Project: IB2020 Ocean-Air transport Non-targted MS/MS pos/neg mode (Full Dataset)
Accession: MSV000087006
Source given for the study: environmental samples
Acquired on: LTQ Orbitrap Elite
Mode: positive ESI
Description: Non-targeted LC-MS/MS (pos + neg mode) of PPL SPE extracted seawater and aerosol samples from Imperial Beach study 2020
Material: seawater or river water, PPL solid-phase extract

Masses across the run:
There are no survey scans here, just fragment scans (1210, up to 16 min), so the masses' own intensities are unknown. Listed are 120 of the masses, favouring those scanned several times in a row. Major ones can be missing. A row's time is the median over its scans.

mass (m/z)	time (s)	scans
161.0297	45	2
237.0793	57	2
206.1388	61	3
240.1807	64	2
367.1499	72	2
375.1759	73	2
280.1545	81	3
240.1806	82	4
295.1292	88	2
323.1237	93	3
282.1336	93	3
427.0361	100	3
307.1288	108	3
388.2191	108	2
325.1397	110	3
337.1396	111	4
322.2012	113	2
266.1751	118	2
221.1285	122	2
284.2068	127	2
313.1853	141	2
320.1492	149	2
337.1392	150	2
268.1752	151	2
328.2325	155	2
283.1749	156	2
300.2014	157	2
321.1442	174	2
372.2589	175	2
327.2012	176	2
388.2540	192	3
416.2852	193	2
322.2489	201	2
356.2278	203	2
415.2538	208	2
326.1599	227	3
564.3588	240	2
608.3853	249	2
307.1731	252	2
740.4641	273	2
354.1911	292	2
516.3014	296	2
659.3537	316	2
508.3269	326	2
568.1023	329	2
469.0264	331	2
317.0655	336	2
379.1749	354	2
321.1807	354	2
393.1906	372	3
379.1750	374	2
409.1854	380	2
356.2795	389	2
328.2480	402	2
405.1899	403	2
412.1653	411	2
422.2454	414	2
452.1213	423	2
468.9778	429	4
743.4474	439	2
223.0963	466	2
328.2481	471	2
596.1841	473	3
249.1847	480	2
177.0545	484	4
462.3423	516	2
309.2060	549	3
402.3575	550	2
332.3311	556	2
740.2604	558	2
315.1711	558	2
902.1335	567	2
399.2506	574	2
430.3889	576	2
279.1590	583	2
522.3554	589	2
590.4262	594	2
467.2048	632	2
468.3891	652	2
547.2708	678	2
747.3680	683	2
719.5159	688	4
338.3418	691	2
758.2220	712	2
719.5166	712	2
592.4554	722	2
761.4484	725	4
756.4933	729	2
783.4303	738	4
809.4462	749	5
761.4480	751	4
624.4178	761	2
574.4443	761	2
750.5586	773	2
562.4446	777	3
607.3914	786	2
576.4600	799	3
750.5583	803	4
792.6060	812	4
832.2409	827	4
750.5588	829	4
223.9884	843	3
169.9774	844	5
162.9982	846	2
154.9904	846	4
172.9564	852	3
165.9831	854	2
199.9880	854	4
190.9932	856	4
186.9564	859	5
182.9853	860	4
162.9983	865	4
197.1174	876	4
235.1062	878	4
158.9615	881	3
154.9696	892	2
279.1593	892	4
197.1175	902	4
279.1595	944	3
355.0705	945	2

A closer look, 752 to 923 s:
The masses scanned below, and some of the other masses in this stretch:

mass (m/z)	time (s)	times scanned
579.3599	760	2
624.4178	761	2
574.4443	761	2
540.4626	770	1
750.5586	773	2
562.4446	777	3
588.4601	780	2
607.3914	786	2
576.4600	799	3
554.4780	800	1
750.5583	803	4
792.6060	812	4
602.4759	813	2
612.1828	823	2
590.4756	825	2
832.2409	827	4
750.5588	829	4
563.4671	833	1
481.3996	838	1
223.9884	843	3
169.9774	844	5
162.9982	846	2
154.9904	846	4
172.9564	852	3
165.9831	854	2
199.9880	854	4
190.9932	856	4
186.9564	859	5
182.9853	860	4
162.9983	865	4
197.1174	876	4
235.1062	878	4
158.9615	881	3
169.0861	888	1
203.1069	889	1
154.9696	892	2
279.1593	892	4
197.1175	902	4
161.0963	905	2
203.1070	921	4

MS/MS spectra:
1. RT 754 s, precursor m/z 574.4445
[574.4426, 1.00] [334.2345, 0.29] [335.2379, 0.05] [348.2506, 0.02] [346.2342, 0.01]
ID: Likely formula C33H61NO5 ([M+Na]+, ion C33H61NNaO5+). (p = 0.99). Likely class: Carboxylic acids and derivatives.
Fragment ions: 334.2345 = C18H33NNaO3+; 348.2506 = C19H35NNaO3+; 574.4426 = precursor
Structure candidates for C33H61NO5 [M+Na]+, most likely first: 0.24 CC(C)CCCCCCCC=CCCC(=O)OC(CCCCCCCCCCC(C)C)CC(=O)NCC(=O)O; 0.13 2-[8-[(Z)-pentadec-9-enoyl]oxyhexadecanoylamino]acetic acid, CCCCCC=CCCCCCCCC(=O)OC(CCCCCCCC)CCCCCCC(=O)NCC(=O)O; 0.63 not listed

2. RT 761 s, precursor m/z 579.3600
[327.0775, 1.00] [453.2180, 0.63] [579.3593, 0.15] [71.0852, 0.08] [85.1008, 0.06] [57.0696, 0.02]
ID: Likely formula C36H51O4P ([M+H]+, ion C36H52O4P+). (p = 0.97). Likely class: Organic phosphoric acids and derivatives.
Fragment ions: 71.0852 = C5H11+; 85.1008 = C6H13+; 327.0775 = C18H16O4P+; 453.2180 = C27H34O4P+; 579.3593 = precursor
Structure candidates for C36H51O4P [M+H]+, most likely first: 0.05 bis(4-nonylphenyl) phenyl phosphate, CCCCCCCCCc1ccc(OP(=O)(Oc2ccccc2)Oc2ccc(CCCCCCCCC)cc2)cc1; 0.05 bis(2-nonylphenyl) phenyl phosphate, CCCCCCCCCc1ccccc1OP(=O)(Oc1ccccc1)Oc1ccccc1CCCCCCCCC; 0.90 not listed

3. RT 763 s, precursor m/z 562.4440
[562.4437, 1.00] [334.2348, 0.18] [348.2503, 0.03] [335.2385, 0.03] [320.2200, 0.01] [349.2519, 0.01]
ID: Likely formula C32H61NO5 ([M+Na]+, ion C32H61NNaO5+). (p = 0.99). Likely class: Carboxylic acids and derivatives.
Fragment ions: 334.2348 = C18H33NNaO3+; 348.2503 = C19H35NNaO3+; 562.4437 = precursor
Structure candidates for C32H61NO5 [M+Na]+, most likely first: 0.14 2-(8-tetradecanoyloxyhexadecanoylamino)acetic acid, CCCCCCCCCCCCCC(=O)OC(CCCCCCCC)CCCCCCC(=O)NCC(=O)O; 0.07 CC(C)CCCCCCCCCCC(=O)OC(CCCCCCCCCCC(C)C)CC(=O)NCC(=O)O; 0.06 CCCCCCCCCCCCCC(=O)OC(CCCCCCCCCCCCC)CC(=O)NCC(=O)O (in silico); 0.73 not listed

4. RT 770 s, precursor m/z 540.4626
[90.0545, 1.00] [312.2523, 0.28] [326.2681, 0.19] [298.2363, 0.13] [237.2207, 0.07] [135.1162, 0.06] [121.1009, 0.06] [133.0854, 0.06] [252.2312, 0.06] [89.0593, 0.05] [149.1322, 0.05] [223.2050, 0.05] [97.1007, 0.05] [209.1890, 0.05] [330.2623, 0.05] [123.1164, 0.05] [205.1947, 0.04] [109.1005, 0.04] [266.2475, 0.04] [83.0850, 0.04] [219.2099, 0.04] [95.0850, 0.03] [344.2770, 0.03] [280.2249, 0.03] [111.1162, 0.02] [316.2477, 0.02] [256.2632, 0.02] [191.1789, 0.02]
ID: Composition C32H62NO5+; not identified further. (p = 1.00). Likely class: Carboxylic acids and derivatives.
Fragment ions: 90.0545 = C3H8NO2+; 97.1007 = C7H13+; 109.1005 = C8H13+; 121.1009 = C9H13+; 123.1164 = C9H15+; 135.1162 = C10H15+; 149.1322 = C11H17+; 205.1947 = C15H25+; 209.1890 = C14H25O+; 223.2050 = C15H27O+; 237.2207 = C16H29O+; 252.2312 = C16H30NO+; 266.2475 = C17H32NO+; 298.2363 = C17H32NO3+; 312.2523 = C18H34NO3+; 326.2681 = C19H36NO3+; 330.2623 = C18H36NO4+

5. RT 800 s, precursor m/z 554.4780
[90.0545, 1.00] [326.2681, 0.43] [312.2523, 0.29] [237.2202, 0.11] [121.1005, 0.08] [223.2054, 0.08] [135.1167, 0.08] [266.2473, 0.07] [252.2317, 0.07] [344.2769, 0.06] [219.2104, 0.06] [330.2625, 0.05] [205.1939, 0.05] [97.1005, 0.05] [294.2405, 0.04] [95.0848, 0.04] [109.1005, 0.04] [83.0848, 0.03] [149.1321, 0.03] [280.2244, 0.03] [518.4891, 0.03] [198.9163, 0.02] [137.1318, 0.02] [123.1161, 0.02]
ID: Composition C33H64NO5+; not identified further. (p = 1.00). Likely class: Carboxylic acids and derivatives.
Fragment ions: 90.0545 = C3H8NO2+; 97.1005 = C7H13+; 121.1005 = C9H13+; 135.1167 = C10H15+; 205.1939 = C15H25+; 219.2104 = C16H27+; 223.2054 = C15H27O+; 237.2202 = C16H29O+; 252.2317 = C16H30NO+; 266.2473 = C17H32NO+; 312.2523 = C18H34NO3+; 326.2681 = C19H36NO3+; 330.2625 = C18H36NO4+

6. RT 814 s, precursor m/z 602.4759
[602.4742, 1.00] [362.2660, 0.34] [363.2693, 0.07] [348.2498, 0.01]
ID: Likely formula C35H65NO5 ([M+Na]+, ion C35H65NNaO5+). (p = 0.99). Likely class: Carboxylic acids and derivatives.
Fragment ions: 362.2660 = C20H37NNaO3+; 602.4742 = precursor
Structure candidates for C35H65NO5 [M+Na]+, most likely first: 0.13 COC(=O)CNC(=O)CC(CCCCCCCCCCCC(C)C)OC(=O)CCC=CCCCCCCCC(C)C; 0.12 2-[9-[(Z)-pentadec-9-enoyl]oxyoctadecanoylamino]acetic acid, CCCCCC=CCCCCCCCC(=O)OC(CCCCCCCCC)CCCCCCCC(=O)NCC(=O)O; 0.07 CC(C)CCCCCCCC=CCCC(=O)OC(CCCCCCCCCCCCC(C)C)CC(=O)NCC(=O)O (in silico); 0.68 not listed

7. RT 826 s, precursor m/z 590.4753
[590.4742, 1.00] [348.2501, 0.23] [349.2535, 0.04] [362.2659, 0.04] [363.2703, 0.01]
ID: Likely formula C34H65NO5 ([M+Na]+, ion C34H65NNaO5+). (p = 0.99). Likely class: Carboxylic acids and derivatives.
Fragment ions: 348.2501 = C19H35NNaO3+; 362.2659 = C20H37NNaO3+; 590.4742 = precursor

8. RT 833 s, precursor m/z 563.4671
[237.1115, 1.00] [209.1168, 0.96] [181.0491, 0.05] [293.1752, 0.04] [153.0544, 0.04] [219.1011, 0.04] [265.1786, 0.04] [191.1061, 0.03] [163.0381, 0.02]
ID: Composition C35H63O5+; not identified further. (p = 0.98).
Fragment ions: 181.0491 = C9H9O4+; 209.1168 = C12H17O3+; 237.1115 = C13H17O4+

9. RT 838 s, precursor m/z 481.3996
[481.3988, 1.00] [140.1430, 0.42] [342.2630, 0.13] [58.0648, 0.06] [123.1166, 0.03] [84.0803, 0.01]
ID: Composition C28H53N2O4+; not identified further. (p = 1.00). Likely class: Fatty Acyls.
Fragment ions: 58.0648 = C3H8N+; 123.1166 = C9H15+; 140.1430 = C9H18N+; 342.2630 = C19H36NO4+; 481.3988 = precursor

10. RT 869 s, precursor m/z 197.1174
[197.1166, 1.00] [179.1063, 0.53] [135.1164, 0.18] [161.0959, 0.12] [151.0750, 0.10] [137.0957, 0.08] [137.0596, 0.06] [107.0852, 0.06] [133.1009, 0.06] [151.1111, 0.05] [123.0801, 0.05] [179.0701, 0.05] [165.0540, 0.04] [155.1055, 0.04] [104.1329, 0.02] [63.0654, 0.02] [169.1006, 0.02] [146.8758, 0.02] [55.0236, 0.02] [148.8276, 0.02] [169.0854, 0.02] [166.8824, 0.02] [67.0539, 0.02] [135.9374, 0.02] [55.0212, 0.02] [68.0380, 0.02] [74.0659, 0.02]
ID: C11H16O3, [M+H]+: Loliolide or an isomer (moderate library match). CC1(C)CC(O)CC2(C)OC(=O)C=C12. (Organoheterocyclic compounds > Benzofurans).
Fragment ions: 107.0852 = C8H11+; 123.0801 = C8H11O+; 133.1009 = C10H13+; 135.1164 = C10H15+; 137.0596 = C8H9O2+; 137.0957 = C9H13O+; 151.0750 = C9H11O2+; 151.1111 = C10H15O+; 161.0959 = C11H13O+; 179.1063 = C11H15O2+; 197.1166 = precursor

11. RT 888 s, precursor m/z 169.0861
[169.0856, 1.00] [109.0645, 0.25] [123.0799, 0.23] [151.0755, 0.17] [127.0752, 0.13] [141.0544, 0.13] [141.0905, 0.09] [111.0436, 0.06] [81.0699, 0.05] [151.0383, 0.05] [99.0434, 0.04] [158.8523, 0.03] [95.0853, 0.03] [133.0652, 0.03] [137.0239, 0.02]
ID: Likely formula C9H12O3 ([M+H]+, ion C9H13O3+). (p = 0.85).
Fragment ions: 81.0699 = C6H9+; 95.0853 = C7H11+; 99.0434 = C5H7O2+; 109.0645 = C7H9O+; 111.0436 = C6H7O2+; 123.0799 = C8H11O+; 127.0752 = C7H11O2+; 133.0652 = C9H9O+; 141.0544 = C7H9O3+; 141.0905 = C8H13O2+; 151.0755 = C9H11O2+; 169.0856 = precursor
Structure candidates for C9H12O3 [M+H]+, most likely first: 0.11 3-methyl-2-(3-oxobutyl)-2H-furan-5-one, CC(=O)CCC1OC(=O)C=C1C; 0.04 3,5-dimethyl-5-(2-oxopropyl)furan-2-one, CC(=O)CC1(C)C=C(C)C(=O)O1; 0.03 8-oxaspiro[4.5]decane-7,9-dione, O=C1CC2(CCCC2)CC(=O)O1; 0.82 not listed

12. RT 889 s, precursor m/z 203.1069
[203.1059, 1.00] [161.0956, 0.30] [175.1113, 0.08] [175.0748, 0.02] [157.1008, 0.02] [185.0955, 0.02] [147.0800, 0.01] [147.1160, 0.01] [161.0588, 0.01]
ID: Composition C13H15O2+; not identified further. (p = 1.00).
Fragment ions: 157.1008 = C12H13+; 161.0956 = C11H13O+; 175.0748 = C11H11O2+; 175.1113 = C12H15O+; 185.0955 = C13H13O+; 203.1059 = precursor

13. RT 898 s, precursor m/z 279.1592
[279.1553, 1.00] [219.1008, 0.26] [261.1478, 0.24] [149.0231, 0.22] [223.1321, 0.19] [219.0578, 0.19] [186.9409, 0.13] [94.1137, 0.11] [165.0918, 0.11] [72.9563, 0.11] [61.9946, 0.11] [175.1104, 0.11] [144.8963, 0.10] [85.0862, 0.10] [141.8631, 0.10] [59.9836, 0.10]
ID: Composition C16H23O4+; not identified further. (p = 0.91).
Fragment ions: 149.0231 = C8H5O3+; 175.1104 = C12H15O+; 219.1008 = C13H15O3+; 223.1321 = C13H19O3+; 261.1478 = C16H21O3+; 279.1553 = precursor

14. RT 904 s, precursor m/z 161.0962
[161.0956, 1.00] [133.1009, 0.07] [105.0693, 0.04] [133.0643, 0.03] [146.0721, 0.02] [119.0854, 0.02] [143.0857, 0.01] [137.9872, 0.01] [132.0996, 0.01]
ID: Composition C11H13O+; not identified further. Possibly formed in the source. (p = 1.00).
Fragment ions: 105.0693 = C8H9+; 119.0854 = C9H11+; 133.0643 = C9H9O+; 133.1009 = C10H13+; 143.0857 = C11H11+; 146.0721 = C10H10O+•; 161.0956 = precursor

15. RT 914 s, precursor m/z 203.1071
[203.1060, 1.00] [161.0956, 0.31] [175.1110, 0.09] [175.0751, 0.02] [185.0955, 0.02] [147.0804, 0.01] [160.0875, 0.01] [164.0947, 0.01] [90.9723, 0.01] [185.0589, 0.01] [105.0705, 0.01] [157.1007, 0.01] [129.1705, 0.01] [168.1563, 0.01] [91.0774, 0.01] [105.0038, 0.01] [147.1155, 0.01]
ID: Composition C13H15O2+; not identified further. (p = 1.00).
Fragment ions: 147.0804 = C10H11O+; 161.0956 = C11H13O+; 175.0751 = C11H11O2+; 175.1110 = C12H15O+; 185.0955 = C13H13O+; 203.1060 = precursor

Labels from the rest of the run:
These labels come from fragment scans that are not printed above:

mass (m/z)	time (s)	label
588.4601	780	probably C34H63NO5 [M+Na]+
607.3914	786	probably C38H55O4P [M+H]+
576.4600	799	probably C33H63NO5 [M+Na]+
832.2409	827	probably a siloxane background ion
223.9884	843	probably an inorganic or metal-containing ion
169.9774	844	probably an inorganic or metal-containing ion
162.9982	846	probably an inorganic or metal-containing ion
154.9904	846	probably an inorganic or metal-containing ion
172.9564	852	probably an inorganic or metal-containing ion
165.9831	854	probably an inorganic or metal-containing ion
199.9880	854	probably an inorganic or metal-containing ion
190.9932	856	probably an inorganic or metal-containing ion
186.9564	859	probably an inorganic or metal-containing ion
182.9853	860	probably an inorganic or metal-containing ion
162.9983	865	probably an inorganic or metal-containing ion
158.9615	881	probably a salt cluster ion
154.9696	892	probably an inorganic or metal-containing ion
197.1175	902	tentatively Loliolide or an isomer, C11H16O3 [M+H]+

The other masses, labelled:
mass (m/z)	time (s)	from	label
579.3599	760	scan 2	probably C36H51O4P [M+H]+
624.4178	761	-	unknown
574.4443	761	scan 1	probably C33H61NO5 [M+Na]+
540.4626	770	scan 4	C32H62NO5+
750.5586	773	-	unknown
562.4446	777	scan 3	probably C32H61NO5 [M+Na]+
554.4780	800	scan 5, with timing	probably [M+H]+ of the molecule that gives 576.4600 (C33H63NO5)
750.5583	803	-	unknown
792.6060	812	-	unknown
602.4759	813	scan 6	probably C35H65NO5 [M+Na]+
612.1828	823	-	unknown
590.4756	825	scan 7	probably C34H65NO5 [M+Na]+
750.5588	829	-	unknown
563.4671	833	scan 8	C35H63O5+
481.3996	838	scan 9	C28H53N2O4+
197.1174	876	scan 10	tentatively Loliolide or an isomer, C11H16O3 [M+H]+
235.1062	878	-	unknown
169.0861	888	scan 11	probably C9H12O3 [M+H]+
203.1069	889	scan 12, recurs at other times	C13H15O2+ (perhaps background, or a peak's tail)
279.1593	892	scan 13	C16H23O4+
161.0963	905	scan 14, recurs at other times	C11H13O+ (perhaps background, or a peak's tail)
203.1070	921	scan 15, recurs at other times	C13H15O2+ (perhaps background, or a peak's tail)

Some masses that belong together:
- At 799 s, 2 masses probably come from one molecule, C33H63NO5: 576.4600 [M+Na]+ and 554.4780 [M+H]+.